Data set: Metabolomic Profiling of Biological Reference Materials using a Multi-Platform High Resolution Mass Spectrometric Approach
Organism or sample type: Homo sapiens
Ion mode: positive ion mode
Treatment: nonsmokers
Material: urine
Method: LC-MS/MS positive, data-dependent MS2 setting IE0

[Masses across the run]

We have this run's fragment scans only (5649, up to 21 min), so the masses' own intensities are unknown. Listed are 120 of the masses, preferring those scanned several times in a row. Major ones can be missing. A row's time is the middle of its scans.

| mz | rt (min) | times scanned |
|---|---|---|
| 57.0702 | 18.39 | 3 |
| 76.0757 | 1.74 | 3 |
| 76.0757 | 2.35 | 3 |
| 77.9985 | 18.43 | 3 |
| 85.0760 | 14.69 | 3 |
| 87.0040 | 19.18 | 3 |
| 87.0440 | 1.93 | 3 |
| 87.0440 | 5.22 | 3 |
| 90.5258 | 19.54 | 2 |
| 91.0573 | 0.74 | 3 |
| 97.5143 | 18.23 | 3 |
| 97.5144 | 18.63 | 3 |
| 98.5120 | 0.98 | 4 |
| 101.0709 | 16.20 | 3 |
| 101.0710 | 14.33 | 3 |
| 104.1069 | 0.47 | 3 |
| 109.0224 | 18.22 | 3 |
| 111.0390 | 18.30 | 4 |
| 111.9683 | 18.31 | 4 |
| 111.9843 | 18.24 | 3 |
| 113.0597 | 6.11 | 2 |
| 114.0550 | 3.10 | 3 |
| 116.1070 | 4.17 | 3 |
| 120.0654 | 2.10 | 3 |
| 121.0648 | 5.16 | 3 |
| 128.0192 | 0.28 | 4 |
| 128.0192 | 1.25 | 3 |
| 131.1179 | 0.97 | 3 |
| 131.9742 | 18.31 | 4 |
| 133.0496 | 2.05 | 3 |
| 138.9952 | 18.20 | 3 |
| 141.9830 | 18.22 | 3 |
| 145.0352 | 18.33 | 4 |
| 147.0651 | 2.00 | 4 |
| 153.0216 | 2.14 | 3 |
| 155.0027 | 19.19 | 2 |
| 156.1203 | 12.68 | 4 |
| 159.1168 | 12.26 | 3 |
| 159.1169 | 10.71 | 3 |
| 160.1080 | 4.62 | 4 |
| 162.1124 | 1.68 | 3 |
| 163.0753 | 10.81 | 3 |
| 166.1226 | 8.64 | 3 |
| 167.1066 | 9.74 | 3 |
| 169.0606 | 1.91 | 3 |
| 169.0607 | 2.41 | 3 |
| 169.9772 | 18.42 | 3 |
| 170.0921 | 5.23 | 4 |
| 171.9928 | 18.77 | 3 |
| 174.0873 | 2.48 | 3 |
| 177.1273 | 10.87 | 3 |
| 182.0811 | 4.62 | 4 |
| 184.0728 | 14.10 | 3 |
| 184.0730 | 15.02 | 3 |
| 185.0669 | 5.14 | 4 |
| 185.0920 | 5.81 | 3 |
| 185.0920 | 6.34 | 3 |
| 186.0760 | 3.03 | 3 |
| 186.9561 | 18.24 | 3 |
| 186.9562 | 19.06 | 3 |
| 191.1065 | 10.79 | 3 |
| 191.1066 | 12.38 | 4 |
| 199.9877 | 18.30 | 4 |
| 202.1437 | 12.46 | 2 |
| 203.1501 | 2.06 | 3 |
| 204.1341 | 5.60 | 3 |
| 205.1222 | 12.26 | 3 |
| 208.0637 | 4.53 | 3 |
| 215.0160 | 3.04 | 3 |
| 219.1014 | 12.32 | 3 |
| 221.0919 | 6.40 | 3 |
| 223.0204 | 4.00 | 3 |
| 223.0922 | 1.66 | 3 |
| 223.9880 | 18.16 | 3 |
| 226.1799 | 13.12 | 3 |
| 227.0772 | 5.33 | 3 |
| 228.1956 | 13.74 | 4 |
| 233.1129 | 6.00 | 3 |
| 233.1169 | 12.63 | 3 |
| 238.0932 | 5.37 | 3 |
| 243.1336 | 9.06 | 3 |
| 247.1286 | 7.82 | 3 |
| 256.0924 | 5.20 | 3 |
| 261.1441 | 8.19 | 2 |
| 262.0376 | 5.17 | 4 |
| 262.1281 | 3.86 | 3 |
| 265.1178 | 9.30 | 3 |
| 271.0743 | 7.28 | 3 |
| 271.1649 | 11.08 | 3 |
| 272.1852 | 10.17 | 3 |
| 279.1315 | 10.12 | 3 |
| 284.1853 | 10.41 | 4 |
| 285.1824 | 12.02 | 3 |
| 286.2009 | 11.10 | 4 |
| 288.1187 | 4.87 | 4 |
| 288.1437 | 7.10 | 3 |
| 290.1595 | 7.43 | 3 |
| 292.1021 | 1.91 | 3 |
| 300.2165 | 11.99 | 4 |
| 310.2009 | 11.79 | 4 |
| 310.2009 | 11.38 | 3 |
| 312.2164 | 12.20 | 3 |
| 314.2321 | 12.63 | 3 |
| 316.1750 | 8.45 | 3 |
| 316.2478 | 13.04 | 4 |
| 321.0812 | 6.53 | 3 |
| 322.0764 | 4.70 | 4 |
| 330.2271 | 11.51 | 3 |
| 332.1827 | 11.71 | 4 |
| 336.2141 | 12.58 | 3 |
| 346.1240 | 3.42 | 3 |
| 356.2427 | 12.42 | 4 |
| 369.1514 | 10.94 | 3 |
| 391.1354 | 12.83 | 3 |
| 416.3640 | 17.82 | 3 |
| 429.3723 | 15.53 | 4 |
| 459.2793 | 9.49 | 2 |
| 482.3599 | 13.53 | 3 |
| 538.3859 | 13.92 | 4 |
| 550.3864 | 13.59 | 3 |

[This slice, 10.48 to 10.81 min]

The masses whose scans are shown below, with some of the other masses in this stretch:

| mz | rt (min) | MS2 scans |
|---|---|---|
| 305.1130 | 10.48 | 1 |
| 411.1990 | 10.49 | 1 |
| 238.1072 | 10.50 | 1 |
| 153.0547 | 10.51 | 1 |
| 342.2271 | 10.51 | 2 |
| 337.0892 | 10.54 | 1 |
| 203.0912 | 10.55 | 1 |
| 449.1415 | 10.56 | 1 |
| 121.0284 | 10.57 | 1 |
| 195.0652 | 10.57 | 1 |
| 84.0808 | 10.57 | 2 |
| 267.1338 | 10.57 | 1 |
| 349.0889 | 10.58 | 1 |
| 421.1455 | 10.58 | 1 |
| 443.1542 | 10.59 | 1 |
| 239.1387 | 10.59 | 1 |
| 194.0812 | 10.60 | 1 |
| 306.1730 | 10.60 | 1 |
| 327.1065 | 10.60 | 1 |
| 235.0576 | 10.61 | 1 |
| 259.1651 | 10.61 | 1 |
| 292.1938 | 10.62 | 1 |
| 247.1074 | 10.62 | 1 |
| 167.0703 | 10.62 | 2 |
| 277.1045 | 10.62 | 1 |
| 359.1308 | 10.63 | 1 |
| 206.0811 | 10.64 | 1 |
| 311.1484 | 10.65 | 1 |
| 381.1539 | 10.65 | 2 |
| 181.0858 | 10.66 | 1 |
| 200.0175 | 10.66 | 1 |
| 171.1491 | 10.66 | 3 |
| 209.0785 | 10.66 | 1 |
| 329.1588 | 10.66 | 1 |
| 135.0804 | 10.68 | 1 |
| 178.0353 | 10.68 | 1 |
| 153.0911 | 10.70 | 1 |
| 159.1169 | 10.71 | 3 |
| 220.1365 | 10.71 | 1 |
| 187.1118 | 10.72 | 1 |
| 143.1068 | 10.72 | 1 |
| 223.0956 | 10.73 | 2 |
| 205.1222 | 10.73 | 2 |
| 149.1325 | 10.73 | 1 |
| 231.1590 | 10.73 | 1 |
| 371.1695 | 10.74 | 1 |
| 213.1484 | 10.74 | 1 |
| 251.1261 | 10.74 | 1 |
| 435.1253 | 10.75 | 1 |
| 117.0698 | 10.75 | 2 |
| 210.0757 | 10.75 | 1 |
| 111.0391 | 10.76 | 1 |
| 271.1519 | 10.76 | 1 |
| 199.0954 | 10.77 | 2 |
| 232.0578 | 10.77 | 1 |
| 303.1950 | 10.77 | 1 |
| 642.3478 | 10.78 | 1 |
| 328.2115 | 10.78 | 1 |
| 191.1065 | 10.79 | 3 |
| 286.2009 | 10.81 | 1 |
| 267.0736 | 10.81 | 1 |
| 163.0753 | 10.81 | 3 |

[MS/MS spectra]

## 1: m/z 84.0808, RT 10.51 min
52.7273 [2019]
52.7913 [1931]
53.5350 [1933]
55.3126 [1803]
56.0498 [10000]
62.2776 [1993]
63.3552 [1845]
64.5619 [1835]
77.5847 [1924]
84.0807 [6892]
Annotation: The ion is C5H10N+. A better scan would help confirm this.

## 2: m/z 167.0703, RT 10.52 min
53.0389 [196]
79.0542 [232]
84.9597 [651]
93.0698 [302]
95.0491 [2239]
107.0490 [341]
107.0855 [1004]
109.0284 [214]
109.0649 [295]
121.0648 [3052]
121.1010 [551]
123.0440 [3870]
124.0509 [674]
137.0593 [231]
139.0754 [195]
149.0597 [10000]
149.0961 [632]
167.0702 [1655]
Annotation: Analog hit: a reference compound | O=C1CCc2ccc(O)cc2O1 | [M+H]+ | delta +2.0157 | +H2. That gives C9H10O3 ([M+H]+). Treat the relationship as a lead only.
Assigned peaks: m/z 95.0491 C6H7O+ loss of C3H4O2 | m/z 121.0648 C8H9O+ loss of CH2O2 | m/z 123.0440 C7H7O2+ loss of C2H4O | m/z 137.0593 C8H9O2+ loss of CH2O | m/z 139.0754 C8H11O2+ loss of CO | m/z 149.0597 C9H9O2+ loss of H2O | m/z 167.0702 C9H11O3+ precursor

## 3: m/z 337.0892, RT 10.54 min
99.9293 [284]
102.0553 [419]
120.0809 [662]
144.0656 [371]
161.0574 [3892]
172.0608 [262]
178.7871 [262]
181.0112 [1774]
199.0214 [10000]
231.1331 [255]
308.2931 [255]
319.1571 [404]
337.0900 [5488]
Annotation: C14H18NaO8+; most likely C14H18O8 as [M+Na]+. No structure assigned.
Assigned peaks: m/z 161.0574 C8H10NaO2+ loss of C6H8O6 | m/z 181.0112 C6H6NaO5+ loss of C8H12O3 | m/z 199.0214 C6H8NaO6+ loss of C8H10O2 | m/z 337.0900 C14H18NaO8+ precursor

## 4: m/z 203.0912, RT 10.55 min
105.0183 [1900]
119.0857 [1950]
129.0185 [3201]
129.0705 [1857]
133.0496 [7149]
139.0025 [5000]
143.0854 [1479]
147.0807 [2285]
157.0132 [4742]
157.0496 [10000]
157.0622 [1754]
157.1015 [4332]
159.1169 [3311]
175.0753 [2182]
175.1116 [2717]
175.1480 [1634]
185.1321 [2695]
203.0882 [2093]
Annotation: Best ion formula, uncertain: C9H15O5+.

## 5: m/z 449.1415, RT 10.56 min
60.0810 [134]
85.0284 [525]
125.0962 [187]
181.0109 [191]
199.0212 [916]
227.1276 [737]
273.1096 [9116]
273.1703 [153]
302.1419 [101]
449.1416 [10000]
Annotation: C20H26NaO10+; most likely C20H26O10 as [M+Na]+. No structure assigned.
Assigned peaks: m/z 85.0284 C4H5O2+ | m/z 199.0212 C6H8NaO6+ | m/z 227.1276 C12H19O4+ | m/z 273.1096 C14H18NaO4+ loss of C6H8O6 | m/z 449.1416 C20H26NaO10+ precursor

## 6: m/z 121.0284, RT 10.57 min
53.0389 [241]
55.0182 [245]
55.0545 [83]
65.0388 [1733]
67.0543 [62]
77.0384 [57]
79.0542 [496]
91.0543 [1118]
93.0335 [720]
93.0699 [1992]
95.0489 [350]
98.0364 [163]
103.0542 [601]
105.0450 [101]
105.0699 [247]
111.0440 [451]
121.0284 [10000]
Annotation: The ion is C7H5O2+.

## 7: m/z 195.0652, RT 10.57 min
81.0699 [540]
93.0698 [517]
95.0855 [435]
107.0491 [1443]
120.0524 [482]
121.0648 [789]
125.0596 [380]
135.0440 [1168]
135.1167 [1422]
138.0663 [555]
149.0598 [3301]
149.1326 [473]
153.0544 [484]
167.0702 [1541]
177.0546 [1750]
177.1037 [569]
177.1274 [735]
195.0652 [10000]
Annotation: The ion is C10H11O4+.
Assigned peaks: m/z 81.0699 C6H9+ loss of C4H2O4 | m/z 93.0698 C7H9+ loss of C3H2O4 | m/z 95.0855 C7H11+ loss of C3O4 | m/z 107.0491 C7H7O+ loss of C3H4O3 | m/z 121.0648 C8H9O+ loss of C2H2O3 | m/z 125.0596 C7H9O2+ loss of C3H2O2 | m/z 135.0440 C8H7O2+ loss of C2H4O2 | m/z 149.0598 C9H9O2+ loss of CH2O2 | m/z 153.0544 C8H9O3+ loss of C2H2O | m/z 167.0702 C9H11O3+ loss of CO | m/z 177.0546 C10H9O3+ loss of H2O | m/z 195.0652 C10H11O4+ precursor

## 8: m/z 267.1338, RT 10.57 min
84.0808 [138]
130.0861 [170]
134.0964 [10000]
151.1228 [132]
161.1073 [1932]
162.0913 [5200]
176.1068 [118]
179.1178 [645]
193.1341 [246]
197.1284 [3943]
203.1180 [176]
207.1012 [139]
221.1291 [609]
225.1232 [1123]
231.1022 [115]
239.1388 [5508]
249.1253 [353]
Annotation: C13H19N2O4+; most likely C13H18N2O4 as [M+H]+. No structure assigned. Class: Carboxylic acids and derivatives.
Structure candidates for C13H18N2O4 [M+H]+, most likely first: CC(=O)NC(CCCCn1cccc1C=O)C(=O)O (in silico) (0.19) | none of these (0.81)
Assigned peaks: m/z 134.0964 C9H12N+ loss of C4H7NO4 | m/z 161.1073 C10H13N2+ loss of C3H6O4 | m/z 162.0913 C10H12NO+ loss of C3H7NO3 | m/z 179.1178 C10H15N2O+ loss of C3H4O3 | m/z 197.1284 C10H17N2O2+ loss of C3H2O2 | m/z 221.1291 C12H17N2O2+ loss of CH2O2 | m/z 225.1232 C11H17N2O3+ loss of C2H2O | m/z 239.1388 C12H19N2O3+ loss of CO

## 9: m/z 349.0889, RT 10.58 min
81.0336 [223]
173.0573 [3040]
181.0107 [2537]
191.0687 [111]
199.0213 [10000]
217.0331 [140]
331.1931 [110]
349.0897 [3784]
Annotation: C15H18NaO8+; most likely C15H18O8 as [M+Na]+. No structure assigned. Class: Organooxygen compounds.
Assigned peaks: m/z 173.0573 C9H10NaO2+ loss of C6H8O6 | m/z 181.0107 C6H6NaO5+ loss of C9H12O3 | m/z 199.0213 C6H8NaO6+ loss of C9H10O2 | m/z 349.0897 C15H18NaO8+ precursor

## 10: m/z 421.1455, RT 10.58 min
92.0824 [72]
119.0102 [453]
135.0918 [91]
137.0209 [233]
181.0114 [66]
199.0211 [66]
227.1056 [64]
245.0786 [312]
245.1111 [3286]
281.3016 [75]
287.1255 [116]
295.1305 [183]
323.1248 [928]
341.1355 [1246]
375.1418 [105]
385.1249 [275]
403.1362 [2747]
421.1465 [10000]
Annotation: C19H26NaO9+; most likely C19H26O9 as [M+Na]+. No structure assigned.
Assigned peaks: m/z 119.0102 C5H4NaO2+ | m/z 137.0209 C5H6NaO3+ | m/z 245.0786 C12H14NaO4+ loss of C7H12O5 | m/z 295.1305 C17H20NaO3+ loss of C2H6O6 | m/z 341.1355 C18H22NaO5+ loss of CH4O4 | m/z 403.1362 C19H24NaO8+ loss of H2O | m/z 421.1465 C19H26NaO9+ precursor

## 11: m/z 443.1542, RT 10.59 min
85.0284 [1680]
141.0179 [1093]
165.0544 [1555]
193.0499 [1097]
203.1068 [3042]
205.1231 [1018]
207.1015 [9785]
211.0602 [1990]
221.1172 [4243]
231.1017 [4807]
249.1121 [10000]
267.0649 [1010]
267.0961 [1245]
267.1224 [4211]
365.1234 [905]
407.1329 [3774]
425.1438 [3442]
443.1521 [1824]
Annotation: The ion is C20H27O11+.
Assigned peaks: m/z 85.0284 C4H5O2+ | m/z 141.0179 C6H5O4+ | m/z 165.0544 C9H9O3+ | m/z 193.0499 C10H9O4+ | m/z 203.1068 C13H15O2+ | m/z 205.1231 C13H17O2+ | m/z 207.1015 C12H15O3+ | m/z 211.0602 C10H11O5+ | m/z 221.1172 C13H17O3+ | m/z 231.1017 C14H15O3+ | m/z 249.1121 C14H17O4+ loss of C6H10O7 | m/z 267.1224 C14H19O5+ loss of C6H8O6 | m/z 365.1234 C18H21O8+ loss of C2H6O3 | m/z 407.1329 C20H23O9+ loss of 2 H2O | m/z 425.1438 C20H25O10+ loss of H2O | m/z 443.1521 C20H27O11+ precursor

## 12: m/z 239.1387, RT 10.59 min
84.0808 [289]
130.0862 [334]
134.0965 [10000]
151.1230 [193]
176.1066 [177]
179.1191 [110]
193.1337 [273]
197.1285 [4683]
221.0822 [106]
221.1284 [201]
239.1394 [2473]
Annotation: The ion is C12H19N2O3+. Class: Carboxylic acids and derivatives.
Assigned peaks: m/z 134.0965 C9H12N+ loss of C3H7NO3 | m/z 197.1285 C10H17N2O2+ loss of C2H2O | m/z 239.1394 C12H19N2O3+ precursor

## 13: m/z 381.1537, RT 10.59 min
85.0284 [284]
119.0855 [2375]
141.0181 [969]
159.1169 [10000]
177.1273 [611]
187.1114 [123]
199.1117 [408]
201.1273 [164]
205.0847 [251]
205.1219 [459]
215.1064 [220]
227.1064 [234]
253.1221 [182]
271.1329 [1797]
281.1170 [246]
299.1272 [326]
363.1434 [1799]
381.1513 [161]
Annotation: The ion is C19H25O8+.
Assigned peaks: m/z 119.0855 C9H11+ | m/z 141.0181 C6H5O4+ | m/z 159.1169 C12H15+ | m/z 177.1273 C12H17O+ | m/z 199.1117 C14H15O+ loss of C5H10O7 | m/z 205.1219 C13H17O2+ loss of C6H8O6 | m/z 271.1329 C17H19O3+ loss of C2H6O5 | m/z 363.1434 C19H23O7+ loss of H2O | m/z 381.1513 C19H25O8+ precursor

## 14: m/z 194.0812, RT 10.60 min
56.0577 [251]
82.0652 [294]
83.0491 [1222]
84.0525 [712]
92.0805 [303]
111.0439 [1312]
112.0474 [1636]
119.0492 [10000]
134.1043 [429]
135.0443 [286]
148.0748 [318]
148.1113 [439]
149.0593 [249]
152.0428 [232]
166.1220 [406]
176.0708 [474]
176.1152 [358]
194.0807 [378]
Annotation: The ion is C10H12NO3+.
Assigned peaks: m/z 83.0491 C5H7O+ loss of C5H5NO2 | m/z 111.0439 C6H7O2+ loss of C4H5NO | m/z 119.0492 C8H7O+ loss of C2H5NO2 | m/z 176.0708 C10H10NO2+ loss of H2O | m/z 194.0807 C10H12NO3+ precursor

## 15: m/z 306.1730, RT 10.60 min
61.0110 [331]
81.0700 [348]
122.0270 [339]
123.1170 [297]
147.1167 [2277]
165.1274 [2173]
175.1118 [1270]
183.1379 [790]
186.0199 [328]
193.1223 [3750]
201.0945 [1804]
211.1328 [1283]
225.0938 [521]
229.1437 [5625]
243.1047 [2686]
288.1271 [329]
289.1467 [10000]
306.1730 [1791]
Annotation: Precursor loses NH3 to 289.1467. Ranked ion formulas (unconfirmed): C14H28NO4S+ 0.89. If C14H28NO4S+: fragments: 289.1467 C14H25O4S+, 243.1047 C12H19O3S+, 229.1437 C12H21O4+, 225.0938 C12H17O2S+, 211.1328 C12H19O3+, 201.0945 C10H17O2S+, 193.1223 C12H17O2+, 183.1379 C11H19O2+, 175.1118 C12H15O+, 165.1274 C11H17O+, 147.1167 C11H15+.

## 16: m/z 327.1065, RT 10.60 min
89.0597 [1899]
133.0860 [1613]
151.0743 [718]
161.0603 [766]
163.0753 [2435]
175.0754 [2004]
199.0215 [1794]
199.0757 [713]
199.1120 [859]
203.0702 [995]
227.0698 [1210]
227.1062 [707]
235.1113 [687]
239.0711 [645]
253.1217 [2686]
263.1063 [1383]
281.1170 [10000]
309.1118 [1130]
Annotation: Appears at about the same time as scan 9, and together they fit one molecule, C15H18O8, as [M+Na]+ there and [M+H]+ here. Going by this scan only: Probably not a sample metabolite as such: calcium adduct ion, CaC18H22NCl+.

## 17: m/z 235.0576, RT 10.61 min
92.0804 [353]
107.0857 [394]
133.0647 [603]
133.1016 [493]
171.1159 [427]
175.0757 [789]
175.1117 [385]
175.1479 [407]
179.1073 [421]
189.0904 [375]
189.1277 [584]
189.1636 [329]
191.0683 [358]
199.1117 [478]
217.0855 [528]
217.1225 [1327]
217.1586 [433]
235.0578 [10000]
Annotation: The ion is C10H12NaO5+. Another ion of the same compound would help confirm this.

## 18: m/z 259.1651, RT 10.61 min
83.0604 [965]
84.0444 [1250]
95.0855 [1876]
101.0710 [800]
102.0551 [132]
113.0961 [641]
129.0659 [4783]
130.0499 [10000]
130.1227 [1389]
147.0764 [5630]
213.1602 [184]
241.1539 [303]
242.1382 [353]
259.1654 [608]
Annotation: Tentatively 4-methylhexanoylglutamine, CCC(C)CCC(=O)NC(CCC(N)=O)C(=O)O or a related isomer (C12H22N2O4, [M+H]+).
Assigned peaks: m/z 83.0604 C4H7N2+ loss of C8H16O4 | m/z 84.0444 C4H6NO+ loss of C8H17NO3 | m/z 95.0855 C7H11+ loss of C5H12N2O4 | m/z 101.0710 C4H9N2O+ loss of C8H14O3 | m/z 113.0961 C7H13O+ loss of C5H10N2O3 | m/z 129.0659 C5H9N2O2+ loss of C7H14O2 | m/z 130.0499 C5H8NO3+ loss of C7H15NO | m/z 130.1227 C7H16NO+ loss of C5H7NO3 | m/z 147.0764 C5H11N2O3+ loss of C7H12O | m/z 259.1654 C12H23N2O4+ precursor

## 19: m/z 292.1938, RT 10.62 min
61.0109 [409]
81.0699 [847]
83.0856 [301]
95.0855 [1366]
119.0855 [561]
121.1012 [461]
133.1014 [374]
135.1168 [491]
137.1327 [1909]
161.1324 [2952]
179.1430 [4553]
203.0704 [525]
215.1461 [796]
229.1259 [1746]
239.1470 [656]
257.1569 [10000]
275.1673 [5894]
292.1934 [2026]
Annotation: C14H30NO3S+; most likely C14H26O3S as [M+NH4]+. No structure assigned. A better scan would help confirm this.
Assigned peaks: m/z 61.0109 C2H5S+ | m/z 81.0699 C6H9+ | m/z 95.0855 C7H11+ | m/z 119.0855 C9H11+ | m/z 121.1012 C9H13+ | m/z 135.1168 C10H15+ | m/z 137.1327 C10H17+ | m/z 161.1324 C12H17+ | m/z 179.1430 C12H19O+ | m/z 215.1461 C12H23OS+ loss of C2H7NO2 | m/z 229.1259 C12H21O2S+ | m/z 239.1470 C14H23OS+ loss of 2 H2O + NH3 | m/z 257.1569 C14H25O2S+ loss of H2O + NH3 | m/z 275.1673 C14H27O3S+ loss of NH3 | m/z 292.1934 C14H30NO3S+ precursor

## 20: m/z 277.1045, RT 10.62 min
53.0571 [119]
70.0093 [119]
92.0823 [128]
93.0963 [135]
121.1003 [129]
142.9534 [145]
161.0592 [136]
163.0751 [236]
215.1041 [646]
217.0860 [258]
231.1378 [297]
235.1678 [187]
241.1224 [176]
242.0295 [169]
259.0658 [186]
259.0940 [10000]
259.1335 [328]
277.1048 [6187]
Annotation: C13H18NaO5+; most likely C13H18O5 as [M+Na]+. No structure assigned.
Assigned peaks: m/z 215.1041 C12H16NaO2+ loss of CH2O3 | m/z 259.0940 C13H16NaO4+ loss of H2O | m/z 277.1048 C13H18NaO5+ precursor

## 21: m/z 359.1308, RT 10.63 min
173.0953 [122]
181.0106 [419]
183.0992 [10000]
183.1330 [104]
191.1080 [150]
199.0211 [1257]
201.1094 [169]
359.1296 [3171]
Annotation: C14H24NaO9+; most likely C14H24O9 as [M+Na]+. No structure assigned.
Assigned peaks: m/z 181.0106 C6H6NaO5+ loss of C8H18O4 | m/z 183.0992 C8H16NaO3+ loss of C6H8O6 | m/z 199.0211 C6H8NaO6+ loss of C8H16O3 | m/z 359.1296 C14H24NaO9+ precursor

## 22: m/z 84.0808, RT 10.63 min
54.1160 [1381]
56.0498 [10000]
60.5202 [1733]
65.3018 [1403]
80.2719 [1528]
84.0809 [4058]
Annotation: C5H10N+; most likely C5H9N as [M+H]+. No structure assigned. A better scan would help confirm this.
Assigned peaks: m/z 56.0498 C3H6N+ loss of C2H4 | m/z 84.0809 C5H10N+ precursor

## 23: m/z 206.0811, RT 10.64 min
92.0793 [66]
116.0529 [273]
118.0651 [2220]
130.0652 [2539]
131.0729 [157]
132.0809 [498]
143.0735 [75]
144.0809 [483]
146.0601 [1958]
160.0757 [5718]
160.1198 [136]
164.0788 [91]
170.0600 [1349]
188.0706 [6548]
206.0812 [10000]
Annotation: [M+H]+ of Indolelactic acid (C11H11NO3); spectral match. O=C(O)C(O)Cc1c[nH]c2ccccc12.
Assigned peaks: m/z 118.0651 C8H8N+ loss of C3H4O3 | m/z 130.0652 C9H8N+ indolylmethyl (quinolinium) | m/z 132.0809 C9H10N+ loss of C2H2O3 | m/z 144.0809 C10H10N+ loss of CH2O3 | m/z 146.0601 C9H8NO+ loss of C2H4O2 | m/z 160.0757 C10H10NO+ loss of CH2O2 | m/z 170.0600 C11H8NO+ loss of 2 H2O | m/z 188.0706 C11H10NO2+ loss of H2O | m/z 206.0812 C11H12NO3+ precursor

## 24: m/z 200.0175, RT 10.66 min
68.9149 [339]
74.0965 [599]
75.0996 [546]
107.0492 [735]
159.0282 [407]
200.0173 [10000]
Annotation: The ion is C6H11NNaOS2+. Another ion of the same compound would help confirm this.

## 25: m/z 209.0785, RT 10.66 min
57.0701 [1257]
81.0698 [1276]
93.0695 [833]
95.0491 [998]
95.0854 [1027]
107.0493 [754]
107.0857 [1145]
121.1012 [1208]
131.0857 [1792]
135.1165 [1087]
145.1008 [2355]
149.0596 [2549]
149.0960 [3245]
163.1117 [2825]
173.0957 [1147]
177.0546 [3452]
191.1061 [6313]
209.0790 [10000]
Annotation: Best ion formula, uncertain: C9H14NaO4+. Another ion of the same compound would help confirm this.

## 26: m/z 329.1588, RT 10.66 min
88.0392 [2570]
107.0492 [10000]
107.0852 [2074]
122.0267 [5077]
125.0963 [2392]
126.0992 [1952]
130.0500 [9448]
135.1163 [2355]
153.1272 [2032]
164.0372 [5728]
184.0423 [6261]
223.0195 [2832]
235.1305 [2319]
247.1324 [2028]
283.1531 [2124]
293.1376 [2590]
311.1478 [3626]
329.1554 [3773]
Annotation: C16H25O7+; most likely C16H24O7 as [M+H]+. No structure assigned.

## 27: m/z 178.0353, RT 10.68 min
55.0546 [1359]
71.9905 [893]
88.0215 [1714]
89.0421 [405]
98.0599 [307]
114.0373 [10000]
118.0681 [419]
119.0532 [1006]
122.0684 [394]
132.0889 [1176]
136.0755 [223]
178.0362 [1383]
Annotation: [M+H]+ of sulforaphane (C6H11NOS2); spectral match. CS(=O)CCCCN=C=S.
Assigned peaks: m/z 55.0546 C4H7+ loss of C2H5NOS2 | m/z 71.9905 C2H2NS+ loss of C4H10OS | m/z 114.0373 C5H8NS+ loss of CH4OS | m/z 118.0681 C5H12NS+ loss of COS | m/z 119.0532 C5H11OS+ loss of CHNS | m/z 178.0362 C6H12NOS2+ precursor

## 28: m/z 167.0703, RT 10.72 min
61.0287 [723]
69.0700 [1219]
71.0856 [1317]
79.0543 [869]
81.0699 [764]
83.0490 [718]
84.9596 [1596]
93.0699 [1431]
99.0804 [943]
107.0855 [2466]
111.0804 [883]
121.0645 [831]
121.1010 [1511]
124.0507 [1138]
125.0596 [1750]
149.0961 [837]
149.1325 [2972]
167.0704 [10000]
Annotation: The ion is C9H11O3+.
Assigned peaks: m/z 61.0287 C2H5O2+ loss of C7H6O | m/z 69.0700 C5H9+ loss of C4H2O3 | m/z 79.0543 C6H7+ loss of C3H4O3 | m/z 81.0699 C6H9+ loss of C3H2O3 | m/z 83.0490 C5H7O+ loss of C4H4O2 | m/z 93.0699 C7H9+ loss of C2H2O3 | m/z 111.0804 C7H11O+ loss of C2O2 | m/z 121.0645 C8H9O+ loss of CH2O2 | m/z 125.0596 C7H9O2+ loss of C2H2O | m/z 167.0704 C9H11O3+ precursor

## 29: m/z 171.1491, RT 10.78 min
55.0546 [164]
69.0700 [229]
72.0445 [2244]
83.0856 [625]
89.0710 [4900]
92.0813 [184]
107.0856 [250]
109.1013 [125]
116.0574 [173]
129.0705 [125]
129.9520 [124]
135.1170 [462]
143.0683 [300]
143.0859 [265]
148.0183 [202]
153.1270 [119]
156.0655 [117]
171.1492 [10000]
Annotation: C9H19N2O+; most likely C9H18N2O as [M+H]+. No structure assigned.
Structure candidates for C9H18N2O [M+H]+, most likely first: 3-Cyclohexyl-1,1-dimethylurea, CN(C)C(=O)NC1CCCCC1 (0.36) | none of these (0.64)
Assigned peaks: m/z 69.0700 C5H9+ loss of C4H10N2O | m/z 72.0445 C3H6NO+ loss of C6H13N | m/z 83.0856 C6H11+ loss of C3H8N2O | m/z 89.0710 C3H9N2O+ loss of C6H10 | m/z 107.0856 C8H11+ | m/z 171.1492 C9H19N2O+ precursor

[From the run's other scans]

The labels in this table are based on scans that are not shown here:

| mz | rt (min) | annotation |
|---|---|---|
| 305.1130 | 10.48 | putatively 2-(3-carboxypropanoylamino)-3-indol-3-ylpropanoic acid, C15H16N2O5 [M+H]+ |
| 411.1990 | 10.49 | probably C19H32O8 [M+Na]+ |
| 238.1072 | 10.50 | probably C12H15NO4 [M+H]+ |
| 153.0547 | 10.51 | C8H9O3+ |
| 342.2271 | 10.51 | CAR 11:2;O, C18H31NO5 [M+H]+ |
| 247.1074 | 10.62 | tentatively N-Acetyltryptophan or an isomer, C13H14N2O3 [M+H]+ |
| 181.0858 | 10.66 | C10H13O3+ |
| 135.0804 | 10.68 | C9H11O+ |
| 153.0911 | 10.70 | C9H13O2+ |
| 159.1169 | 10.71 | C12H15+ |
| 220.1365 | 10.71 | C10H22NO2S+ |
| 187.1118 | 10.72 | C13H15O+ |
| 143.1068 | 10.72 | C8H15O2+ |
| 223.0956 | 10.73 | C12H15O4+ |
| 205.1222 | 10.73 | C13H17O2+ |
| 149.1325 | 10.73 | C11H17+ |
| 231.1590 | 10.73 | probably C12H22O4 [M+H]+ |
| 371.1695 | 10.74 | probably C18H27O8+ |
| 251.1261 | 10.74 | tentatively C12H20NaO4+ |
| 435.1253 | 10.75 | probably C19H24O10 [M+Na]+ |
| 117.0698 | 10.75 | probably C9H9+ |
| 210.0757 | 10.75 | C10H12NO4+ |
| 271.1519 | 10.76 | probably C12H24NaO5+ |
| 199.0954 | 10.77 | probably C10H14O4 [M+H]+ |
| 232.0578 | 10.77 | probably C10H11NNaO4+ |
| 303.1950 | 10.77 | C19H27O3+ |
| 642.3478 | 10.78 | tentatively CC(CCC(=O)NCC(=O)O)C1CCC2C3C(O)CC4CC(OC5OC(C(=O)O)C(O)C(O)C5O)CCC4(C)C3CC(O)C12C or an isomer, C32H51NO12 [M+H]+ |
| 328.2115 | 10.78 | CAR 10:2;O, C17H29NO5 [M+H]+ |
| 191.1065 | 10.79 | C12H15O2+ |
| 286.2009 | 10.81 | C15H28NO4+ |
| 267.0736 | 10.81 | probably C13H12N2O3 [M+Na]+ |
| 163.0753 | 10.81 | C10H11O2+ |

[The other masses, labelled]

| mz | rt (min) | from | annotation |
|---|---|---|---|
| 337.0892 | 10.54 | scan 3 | probably C14H18O8 [M+Na]+ |
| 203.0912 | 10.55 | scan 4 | tentatively C9H15O5+ |
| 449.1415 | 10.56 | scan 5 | probably C20H26O10 [M+Na]+ |
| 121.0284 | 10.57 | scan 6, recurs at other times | probably C7H5O2+ (perhaps background, or a peak's tail) |
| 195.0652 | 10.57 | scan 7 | C10H11O4+ |
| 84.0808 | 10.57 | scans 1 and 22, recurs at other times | probably C5H9N [M+H]+ (perhaps background, or a peak's tail) |
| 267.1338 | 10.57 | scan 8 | probably C13H18N2O4 [M+H]+ |
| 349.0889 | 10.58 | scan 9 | probably C15H18O8 [M+Na]+ |
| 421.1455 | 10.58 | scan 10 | probably C19H26O9 [M+Na]+ |
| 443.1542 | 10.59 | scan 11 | C20H27O11+ |
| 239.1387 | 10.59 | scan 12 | C12H19N2O3+ |
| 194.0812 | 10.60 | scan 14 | C10H12NO3+ |
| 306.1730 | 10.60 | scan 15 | unlabelled |
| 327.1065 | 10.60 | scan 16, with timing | probably [M+H]+ of the molecule that gives 349.0889 (C15H18O8) |
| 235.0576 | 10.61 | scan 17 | probably C10H12NaO5+ |
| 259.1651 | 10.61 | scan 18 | tentatively 4-methylhexanoylglutamine or an isomer, C12H22N2O4 [M+H]+ |
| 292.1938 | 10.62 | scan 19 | probably C14H26O3S [M+NH4]+ |
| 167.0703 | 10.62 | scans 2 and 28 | probably C9H10O3 [M+H]+ |
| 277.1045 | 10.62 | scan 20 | probably C13H18O5 [M+Na]+ |
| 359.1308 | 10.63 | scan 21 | probably C14H24O9 [M+Na]+ |
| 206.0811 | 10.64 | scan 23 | putatively Indolelactic acid, C11H11NO3 [M+H]+ |
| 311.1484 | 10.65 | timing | probably [M+H-H2O]+ of the molecule that gives 329.1588 (C16H24O7) |
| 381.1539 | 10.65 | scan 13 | C19H25O8+ |
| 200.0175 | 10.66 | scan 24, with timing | probably [M+Na]+ of the molecule that gives 178.0353 (putatively sulforaphane) |
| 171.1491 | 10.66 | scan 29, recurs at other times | probably C9H18N2O [M+H]+ (perhaps background, or a peak's tail) |
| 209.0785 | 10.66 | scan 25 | tentatively C9H14NaO4+ |
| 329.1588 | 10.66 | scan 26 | probably C16H24O7 [M+H]+ |
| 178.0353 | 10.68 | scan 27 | putatively sulforaphane, C6H11NOS2 [M+H]+ |
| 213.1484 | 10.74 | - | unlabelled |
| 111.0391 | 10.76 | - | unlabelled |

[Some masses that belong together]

- At 10.58 min, 2 masses probably come from one molecule, C15H18O8: 349.0889 [M+Na]+ and 327.1065 [M+H]+.
- At 10.66 min, 2 masses probably come from one molecule, C16H24O7: 329.1588 [M+H]+ and 311.1484 [M+H-H2O]+.
- At 10.68 min, 2 masses probably come from one molecule, putatively sulforaphane (C6H11NOS2): 178.0353 [M+H]+ and 200.0175 [M+Na]+.